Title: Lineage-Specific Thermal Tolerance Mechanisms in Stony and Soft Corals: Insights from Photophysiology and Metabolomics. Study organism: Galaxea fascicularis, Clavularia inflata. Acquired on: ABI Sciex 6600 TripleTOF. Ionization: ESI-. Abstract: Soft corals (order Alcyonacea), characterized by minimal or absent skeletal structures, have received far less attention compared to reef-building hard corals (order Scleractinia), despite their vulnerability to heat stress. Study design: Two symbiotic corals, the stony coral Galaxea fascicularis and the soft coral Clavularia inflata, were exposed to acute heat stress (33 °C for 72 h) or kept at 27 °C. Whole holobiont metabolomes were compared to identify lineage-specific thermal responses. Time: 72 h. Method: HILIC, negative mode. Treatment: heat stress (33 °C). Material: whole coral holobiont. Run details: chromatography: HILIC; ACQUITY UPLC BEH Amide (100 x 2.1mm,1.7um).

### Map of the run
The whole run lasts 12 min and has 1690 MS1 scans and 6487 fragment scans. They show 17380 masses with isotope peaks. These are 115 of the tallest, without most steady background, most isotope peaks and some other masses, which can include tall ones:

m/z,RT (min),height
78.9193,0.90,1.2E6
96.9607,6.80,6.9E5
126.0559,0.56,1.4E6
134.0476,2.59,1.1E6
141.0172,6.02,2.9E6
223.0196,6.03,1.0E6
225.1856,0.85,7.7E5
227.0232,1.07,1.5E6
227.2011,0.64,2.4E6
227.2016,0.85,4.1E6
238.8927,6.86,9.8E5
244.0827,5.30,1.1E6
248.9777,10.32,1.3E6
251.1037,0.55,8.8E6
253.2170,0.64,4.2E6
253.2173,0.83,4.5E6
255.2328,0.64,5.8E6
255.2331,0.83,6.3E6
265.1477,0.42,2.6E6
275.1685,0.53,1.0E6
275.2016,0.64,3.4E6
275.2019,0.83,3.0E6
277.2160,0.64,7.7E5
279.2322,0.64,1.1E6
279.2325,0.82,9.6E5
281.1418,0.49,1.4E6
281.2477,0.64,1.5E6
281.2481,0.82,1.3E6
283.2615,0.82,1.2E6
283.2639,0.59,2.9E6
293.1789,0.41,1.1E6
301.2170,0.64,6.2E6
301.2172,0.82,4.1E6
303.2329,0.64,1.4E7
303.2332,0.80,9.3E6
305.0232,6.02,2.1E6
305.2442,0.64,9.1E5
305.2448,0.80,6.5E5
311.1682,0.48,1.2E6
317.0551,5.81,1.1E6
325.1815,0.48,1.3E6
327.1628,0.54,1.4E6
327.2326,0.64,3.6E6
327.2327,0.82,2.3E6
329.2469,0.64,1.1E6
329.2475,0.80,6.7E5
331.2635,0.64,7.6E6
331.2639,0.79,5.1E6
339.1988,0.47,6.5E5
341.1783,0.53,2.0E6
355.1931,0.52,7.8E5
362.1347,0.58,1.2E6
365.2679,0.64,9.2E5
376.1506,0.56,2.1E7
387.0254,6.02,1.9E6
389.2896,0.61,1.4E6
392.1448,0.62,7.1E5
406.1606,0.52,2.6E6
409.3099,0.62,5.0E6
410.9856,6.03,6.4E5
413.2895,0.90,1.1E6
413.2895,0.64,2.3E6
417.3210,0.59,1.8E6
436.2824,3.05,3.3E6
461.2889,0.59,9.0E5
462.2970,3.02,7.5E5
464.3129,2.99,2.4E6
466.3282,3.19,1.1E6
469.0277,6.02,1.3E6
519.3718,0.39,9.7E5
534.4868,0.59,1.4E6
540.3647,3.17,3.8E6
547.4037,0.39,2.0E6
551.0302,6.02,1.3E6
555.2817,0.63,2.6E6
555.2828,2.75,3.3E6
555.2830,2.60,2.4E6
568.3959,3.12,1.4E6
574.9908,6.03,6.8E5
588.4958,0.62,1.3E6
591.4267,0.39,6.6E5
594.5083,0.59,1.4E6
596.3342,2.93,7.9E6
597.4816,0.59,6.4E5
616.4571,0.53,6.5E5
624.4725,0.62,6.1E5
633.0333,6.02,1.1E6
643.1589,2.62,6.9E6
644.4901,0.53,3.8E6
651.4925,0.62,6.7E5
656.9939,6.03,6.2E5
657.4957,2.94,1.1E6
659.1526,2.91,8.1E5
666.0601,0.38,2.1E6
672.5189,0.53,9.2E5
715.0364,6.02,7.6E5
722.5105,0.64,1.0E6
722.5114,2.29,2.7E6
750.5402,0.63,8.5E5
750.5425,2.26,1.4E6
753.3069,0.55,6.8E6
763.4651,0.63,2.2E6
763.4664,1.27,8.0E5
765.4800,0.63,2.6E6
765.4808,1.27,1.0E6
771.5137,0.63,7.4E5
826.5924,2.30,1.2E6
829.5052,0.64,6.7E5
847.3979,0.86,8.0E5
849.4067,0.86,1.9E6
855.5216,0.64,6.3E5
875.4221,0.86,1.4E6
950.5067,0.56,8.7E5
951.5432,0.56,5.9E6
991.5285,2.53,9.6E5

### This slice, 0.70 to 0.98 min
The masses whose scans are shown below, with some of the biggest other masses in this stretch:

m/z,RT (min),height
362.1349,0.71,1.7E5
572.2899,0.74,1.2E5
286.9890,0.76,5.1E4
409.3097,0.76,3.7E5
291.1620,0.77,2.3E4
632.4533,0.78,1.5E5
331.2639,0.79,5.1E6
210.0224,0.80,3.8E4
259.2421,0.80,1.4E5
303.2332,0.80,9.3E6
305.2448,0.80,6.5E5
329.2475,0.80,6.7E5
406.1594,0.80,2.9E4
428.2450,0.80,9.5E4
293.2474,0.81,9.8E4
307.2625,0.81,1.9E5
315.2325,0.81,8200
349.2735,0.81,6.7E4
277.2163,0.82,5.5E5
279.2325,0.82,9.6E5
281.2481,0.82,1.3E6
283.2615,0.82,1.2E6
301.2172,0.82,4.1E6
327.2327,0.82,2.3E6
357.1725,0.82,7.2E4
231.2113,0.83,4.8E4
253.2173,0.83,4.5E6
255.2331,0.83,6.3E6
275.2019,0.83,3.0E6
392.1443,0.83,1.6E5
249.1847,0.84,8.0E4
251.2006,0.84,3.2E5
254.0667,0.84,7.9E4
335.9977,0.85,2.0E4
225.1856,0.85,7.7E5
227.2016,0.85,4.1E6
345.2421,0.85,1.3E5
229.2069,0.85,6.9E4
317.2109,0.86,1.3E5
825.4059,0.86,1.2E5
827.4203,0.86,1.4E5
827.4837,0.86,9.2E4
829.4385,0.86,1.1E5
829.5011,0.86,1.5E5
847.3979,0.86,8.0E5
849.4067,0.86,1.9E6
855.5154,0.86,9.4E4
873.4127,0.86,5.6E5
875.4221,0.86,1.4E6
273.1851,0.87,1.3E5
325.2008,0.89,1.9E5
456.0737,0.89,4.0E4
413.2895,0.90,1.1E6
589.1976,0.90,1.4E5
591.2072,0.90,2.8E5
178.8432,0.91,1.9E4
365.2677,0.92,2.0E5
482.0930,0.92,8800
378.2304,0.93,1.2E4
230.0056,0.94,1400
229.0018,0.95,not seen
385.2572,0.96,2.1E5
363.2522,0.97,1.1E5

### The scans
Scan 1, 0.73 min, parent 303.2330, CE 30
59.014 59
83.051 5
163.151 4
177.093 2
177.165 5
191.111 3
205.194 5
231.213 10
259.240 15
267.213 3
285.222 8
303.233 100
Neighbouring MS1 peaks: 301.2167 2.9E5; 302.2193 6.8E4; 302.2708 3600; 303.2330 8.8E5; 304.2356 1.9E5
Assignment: Tentative: FA 20:4 (C20H32O2, [M-H]-). (fatty acid).
Peak assignments:
m/z 303.233 precursor
m/z 285.222 C20H29O- (loss of H2O)
m/z 259.240 C19H31- (loss of CO2)
m/z 231.213 C17H27- (loss of C3H4O2)
m/z 205.194 C15H25- (loss of C5H6O2)
m/z 177.165 C13H21-
m/z 177.093 C11H13O2-
m/z 83.051 C5H7O-
m/z 59.014 C2H3O2-

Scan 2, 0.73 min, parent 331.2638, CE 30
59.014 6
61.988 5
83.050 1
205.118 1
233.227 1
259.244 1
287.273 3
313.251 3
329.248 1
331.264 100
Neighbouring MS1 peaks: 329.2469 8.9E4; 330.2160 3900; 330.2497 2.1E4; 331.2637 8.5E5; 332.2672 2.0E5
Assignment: Ion formula C22H35O2-; adduct and structure open.
Peak assignments:
m/z 331.264 precursor
m/z 313.251 C22H33O- (loss of H2O)
m/z 287.273 C21H35- (loss of CO2)
m/z 259.244 C19H31- (loss of C3H4O2)
m/z 233.227 C17H29- (loss of C5H6O2)
m/z 83.050 C5H7O-
m/z 59.014 C2H3O2-

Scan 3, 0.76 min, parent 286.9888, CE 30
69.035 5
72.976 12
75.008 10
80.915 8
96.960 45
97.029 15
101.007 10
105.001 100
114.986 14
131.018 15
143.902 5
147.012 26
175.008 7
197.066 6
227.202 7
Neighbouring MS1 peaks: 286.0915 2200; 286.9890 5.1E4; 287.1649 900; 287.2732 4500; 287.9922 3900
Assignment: Small ions: 75.008 C2H3O3-. Tentative formulas, best first: C7H11O8S2-, score 0.40. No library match.

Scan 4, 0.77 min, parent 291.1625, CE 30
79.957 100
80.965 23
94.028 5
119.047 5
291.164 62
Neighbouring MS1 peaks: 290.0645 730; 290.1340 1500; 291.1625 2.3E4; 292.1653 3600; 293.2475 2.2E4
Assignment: C14H27O4S-; most likely C14H28O4S as [M-H]-. No structure assigned.
Peak assignments:
m/z 291.164 precursor
m/z 80.965 HO3S-

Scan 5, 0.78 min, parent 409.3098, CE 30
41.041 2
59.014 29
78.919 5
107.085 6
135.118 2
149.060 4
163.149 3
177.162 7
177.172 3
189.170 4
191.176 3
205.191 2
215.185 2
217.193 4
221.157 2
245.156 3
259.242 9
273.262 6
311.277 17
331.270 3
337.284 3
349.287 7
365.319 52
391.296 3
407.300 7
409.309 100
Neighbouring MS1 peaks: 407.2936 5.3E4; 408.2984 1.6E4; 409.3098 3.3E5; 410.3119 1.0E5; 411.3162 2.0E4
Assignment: Ion formula C28H41O2-; adduct and structure open. Likely class: Fatty Acyls.
Peak assignments:
m/z 409.309 precursor
m/z 391.296 C28H39O- (loss of H2O)
m/z 365.319 C27H41- (loss of CO2)
m/z 349.287 C26H37- (loss of C2H4O2)
m/z 311.277 C23H35- (loss of C5H6O2)
m/z 259.242 C19H31-
m/z 245.156 C16H21O2-
m/z 217.193 C16H25-
m/z 163.149 C12H19-
m/z 149.060 C9H9O2-
m/z 135.118 C10H15-
m/z 107.085 C8H11-
m/z 59.014 C2H3O2-
m/z 41.041 C3H5-

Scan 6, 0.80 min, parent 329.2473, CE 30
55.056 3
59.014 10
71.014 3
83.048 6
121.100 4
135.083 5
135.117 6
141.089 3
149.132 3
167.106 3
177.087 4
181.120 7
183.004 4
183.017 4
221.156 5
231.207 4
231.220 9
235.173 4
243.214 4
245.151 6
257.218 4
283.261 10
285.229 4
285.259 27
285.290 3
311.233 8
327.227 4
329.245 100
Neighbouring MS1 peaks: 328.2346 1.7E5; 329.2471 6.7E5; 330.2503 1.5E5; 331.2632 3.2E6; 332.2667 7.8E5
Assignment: C22H33O2-; most likely C22H34O2 as [M-H]-. No structure assigned.

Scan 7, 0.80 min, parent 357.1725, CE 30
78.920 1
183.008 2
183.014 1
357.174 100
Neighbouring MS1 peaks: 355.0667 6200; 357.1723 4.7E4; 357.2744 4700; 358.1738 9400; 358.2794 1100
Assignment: Ion formula probably C19H22FN4O2-. This scan alone may not settle the call.

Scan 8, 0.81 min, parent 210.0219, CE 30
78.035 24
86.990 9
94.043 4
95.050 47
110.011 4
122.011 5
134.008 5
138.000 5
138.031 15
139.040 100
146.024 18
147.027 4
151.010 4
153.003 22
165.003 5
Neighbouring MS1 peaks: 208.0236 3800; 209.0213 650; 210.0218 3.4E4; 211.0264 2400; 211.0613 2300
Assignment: C9H8NO3S-; most likely C9H9NO3S as [M-H]-. No structure assigned.
Peak assignments:
m/z 165.003 C8H5O2S- (loss of CH3NO)
m/z 139.040 C7H7O3- (loss of C2HNS)
m/z 138.000 C6H4NOS- (loss of C3H4O2)
m/z 134.008 C7H4NS- (loss of C2H4O3)
m/z 95.050 C6H7O-
m/z 86.990 C3H3OS-
m/z 78.035 C5H4N-

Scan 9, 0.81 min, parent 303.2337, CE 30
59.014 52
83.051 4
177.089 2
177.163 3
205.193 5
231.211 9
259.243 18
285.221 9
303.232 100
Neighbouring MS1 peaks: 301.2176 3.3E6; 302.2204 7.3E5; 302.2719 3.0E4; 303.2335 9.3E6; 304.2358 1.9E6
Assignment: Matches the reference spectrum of FA 20:4: C20H32O2, ion [M-H]-. The chain is known only by its carbons and double bonds. Class: fatty acid.
Peak assignments:
m/z 303.232 precursor
m/z 285.221 C20H29O- (loss of H2O)
m/z 259.243 C19H31- (loss of CO2)
m/z 231.211 C17H27- (loss of C3H4O2)
m/z 177.163 C13H21-
m/z 83.051 C5H7O-
m/z 59.014 C2H3O2-

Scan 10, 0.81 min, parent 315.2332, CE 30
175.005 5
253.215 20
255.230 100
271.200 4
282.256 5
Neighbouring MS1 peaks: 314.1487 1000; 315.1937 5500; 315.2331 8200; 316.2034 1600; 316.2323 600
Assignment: A weak lead: FA 18:2 methyl ester, C19H34O2, [M+Na-2H]-. This ion alone may not settle the call.
Peak assignments:
m/z 255.230 C16H31O2- (loss of C3HNa)

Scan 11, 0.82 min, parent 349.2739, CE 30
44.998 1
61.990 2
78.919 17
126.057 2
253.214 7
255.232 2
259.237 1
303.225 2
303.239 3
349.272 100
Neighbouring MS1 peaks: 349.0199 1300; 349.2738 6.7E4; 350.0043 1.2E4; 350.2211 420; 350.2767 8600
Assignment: Ion formula probably C22H37O3-. This scan alone may not settle the call.

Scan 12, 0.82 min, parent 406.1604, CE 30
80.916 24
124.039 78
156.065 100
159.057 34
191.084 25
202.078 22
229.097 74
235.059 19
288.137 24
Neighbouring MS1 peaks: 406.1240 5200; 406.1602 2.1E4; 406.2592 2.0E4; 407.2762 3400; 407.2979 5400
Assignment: Tentative formulas, best first: C19H24N3O7-, score 0.38. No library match. The spectrum may be mixed.

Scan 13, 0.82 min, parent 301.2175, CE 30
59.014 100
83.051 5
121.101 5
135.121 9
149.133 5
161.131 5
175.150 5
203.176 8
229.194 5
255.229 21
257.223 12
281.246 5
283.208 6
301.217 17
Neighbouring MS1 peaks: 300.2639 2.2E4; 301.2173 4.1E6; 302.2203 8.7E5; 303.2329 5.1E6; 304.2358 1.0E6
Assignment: A weak lead: FA 20:5, C20H30O2, [M-H]-.
Peak assignments:
m/z 301.217 precursor
m/z 283.208 C20H27O- (loss of H2O)
m/z 229.194 C17H25- (loss of C3H4O2)
m/z 175.150 C13H19-
m/z 149.133 C11H17-
m/z 121.101 C9H13-
m/z 83.051 C5H7O-
m/z 59.014 C2H3O2-

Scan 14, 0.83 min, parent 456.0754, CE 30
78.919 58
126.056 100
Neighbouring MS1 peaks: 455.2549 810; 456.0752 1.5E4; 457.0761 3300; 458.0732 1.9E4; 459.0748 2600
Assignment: Tentative formulas, best first: C18H23BrN3O6-, score 0.09. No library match.

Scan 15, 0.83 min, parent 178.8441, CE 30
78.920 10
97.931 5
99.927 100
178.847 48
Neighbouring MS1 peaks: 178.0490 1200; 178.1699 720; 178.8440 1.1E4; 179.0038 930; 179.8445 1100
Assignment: Reads as inorganic or metal-containing ion.

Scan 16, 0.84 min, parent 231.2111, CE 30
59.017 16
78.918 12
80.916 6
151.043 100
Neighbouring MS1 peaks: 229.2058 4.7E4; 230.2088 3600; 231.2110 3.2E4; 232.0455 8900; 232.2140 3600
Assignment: Ion formula C17H27-; adduct and structure open. This ion alone may not settle the call. Much of the strong signal is not assigned to this ion.

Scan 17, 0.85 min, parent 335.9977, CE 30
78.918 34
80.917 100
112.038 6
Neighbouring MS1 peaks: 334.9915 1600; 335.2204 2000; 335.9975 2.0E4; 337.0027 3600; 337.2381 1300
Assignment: Reads as inorganic or metal-containing ion.

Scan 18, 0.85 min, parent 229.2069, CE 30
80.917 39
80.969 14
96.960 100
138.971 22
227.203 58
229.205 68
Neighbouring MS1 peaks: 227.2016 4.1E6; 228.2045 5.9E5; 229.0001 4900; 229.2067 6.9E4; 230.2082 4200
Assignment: Ion formula probably C14H27O2-. The selected precursor is its M+2 isotope peak.

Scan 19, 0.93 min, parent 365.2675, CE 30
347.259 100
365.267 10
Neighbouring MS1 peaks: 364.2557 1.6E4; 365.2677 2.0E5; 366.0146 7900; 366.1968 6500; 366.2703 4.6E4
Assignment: C22H37O4-; most likely C22H38O4 as [M-H]-. No structure assigned.
Peak assignments:
m/z 365.267 precursor
m/z 347.259 C22H35O3- (loss of H2O)

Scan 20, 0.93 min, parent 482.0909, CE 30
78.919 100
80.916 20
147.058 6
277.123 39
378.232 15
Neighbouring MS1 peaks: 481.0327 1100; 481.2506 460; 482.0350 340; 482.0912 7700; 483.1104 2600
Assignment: Reads as inorganic or metal-containing ion.

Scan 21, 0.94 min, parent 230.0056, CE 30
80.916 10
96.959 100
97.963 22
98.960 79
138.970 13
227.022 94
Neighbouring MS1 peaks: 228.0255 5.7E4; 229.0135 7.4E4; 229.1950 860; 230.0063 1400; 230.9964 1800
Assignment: Ion formula probably C5H9O8S-. The selected precursor is its M+1 isotope peak. The spectrum may be mixed.

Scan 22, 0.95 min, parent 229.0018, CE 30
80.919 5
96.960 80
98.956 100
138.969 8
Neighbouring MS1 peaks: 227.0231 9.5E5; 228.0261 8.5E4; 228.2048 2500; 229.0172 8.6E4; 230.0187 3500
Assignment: Ion formula C5H9O8S-; adduct and structure open. This ion alone may not settle the call.

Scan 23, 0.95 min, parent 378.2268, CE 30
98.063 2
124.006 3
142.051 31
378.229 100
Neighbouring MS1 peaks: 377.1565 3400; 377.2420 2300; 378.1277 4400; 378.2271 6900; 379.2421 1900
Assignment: Ion formula probably C21H32NO5-.
Peak assignments:
m/z 378.229 precursor
m/z 142.051 C6H8NO3-

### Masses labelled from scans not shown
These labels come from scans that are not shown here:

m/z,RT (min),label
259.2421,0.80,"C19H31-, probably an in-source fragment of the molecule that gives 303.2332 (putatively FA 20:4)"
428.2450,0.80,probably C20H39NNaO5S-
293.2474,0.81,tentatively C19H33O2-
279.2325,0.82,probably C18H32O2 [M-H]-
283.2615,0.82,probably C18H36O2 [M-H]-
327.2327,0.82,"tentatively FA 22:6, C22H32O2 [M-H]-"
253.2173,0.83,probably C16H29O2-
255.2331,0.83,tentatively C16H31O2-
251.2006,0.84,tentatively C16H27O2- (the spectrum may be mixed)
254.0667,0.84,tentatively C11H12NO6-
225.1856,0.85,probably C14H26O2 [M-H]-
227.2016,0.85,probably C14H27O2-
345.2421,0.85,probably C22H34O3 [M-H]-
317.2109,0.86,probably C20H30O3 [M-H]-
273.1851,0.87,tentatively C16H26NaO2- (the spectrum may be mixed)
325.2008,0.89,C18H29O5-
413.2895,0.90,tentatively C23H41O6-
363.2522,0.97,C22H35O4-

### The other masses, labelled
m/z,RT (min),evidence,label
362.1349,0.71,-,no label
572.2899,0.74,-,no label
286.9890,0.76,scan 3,no label
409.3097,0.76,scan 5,C28H41O2-
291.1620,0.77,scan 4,probably C14H28O4S [M-H]-
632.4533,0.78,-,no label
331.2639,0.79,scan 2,C22H35O2-
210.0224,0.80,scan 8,probably C9H9NO3S [M-H]-
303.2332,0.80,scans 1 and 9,"putatively FA 20:4, C20H32O2 [M-H]-"
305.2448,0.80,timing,probably [M+Na-2H]- of the molecule that gives 283.2615 (C18H36O2)
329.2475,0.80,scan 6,probably C22H34O2 [M-H]-
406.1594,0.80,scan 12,no label
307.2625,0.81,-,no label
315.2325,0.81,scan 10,"tentatively FA 18:2 methyl ester, C19H34O2 [M+Na-2H]-"
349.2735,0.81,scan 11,tentatively C22H37O3-
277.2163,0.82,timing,probably [M-H+HCOONa]- of the molecule that gives 255.2331 (tentatively C15H30)
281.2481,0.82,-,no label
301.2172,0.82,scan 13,"tentatively FA 20:5, C20H30O2 [M-H]-"
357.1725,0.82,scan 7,tentatively C19H22FN4O2-
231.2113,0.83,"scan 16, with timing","probably C17H27- (the spectrum may be mixed), though it may just be [M+Na-2H]- of the molecule that gives 255.2331 (tentatively C15H30)"
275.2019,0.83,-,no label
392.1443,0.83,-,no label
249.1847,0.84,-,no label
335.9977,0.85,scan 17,probably an inorganic or metal-containing ion
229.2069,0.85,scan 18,perhaps an isotope peak of C14H27O2-
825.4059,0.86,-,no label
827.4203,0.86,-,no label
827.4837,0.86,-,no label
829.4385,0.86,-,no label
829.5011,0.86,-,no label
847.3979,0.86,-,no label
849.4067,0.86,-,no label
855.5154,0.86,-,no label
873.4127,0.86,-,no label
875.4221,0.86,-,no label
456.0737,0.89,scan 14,no label
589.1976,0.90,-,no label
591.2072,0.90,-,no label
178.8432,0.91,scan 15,probably an inorganic or metal-containing ion
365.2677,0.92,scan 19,probably C22H38O4 [M-H]-
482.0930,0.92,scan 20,probably an inorganic or metal-containing ion
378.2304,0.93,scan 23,tentatively C21H32NO5-
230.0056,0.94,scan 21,perhaps an isotope peak of C5H9O8S-
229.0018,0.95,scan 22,"probably C5H9O8S- (not in the survey scan, so doubtful)"
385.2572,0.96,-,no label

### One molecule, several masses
- At 0.80 min, 2 masses probably come from one molecule, putatively FA 20:4 (C20H32O2): 303.2332 [M-H]- and 259.2421 fragment.
- At 0.82 min, 2 masses probably come from one molecule, C18H36O2: 283.2615 [M-H]- and 305.2448 [M+Na-2H]-.
- At 0.83 min, 2 masses probably come from one molecule, C15H30: 255.2331 [M+HCOO]- and 277.2163 [M-H+HCOONa]-.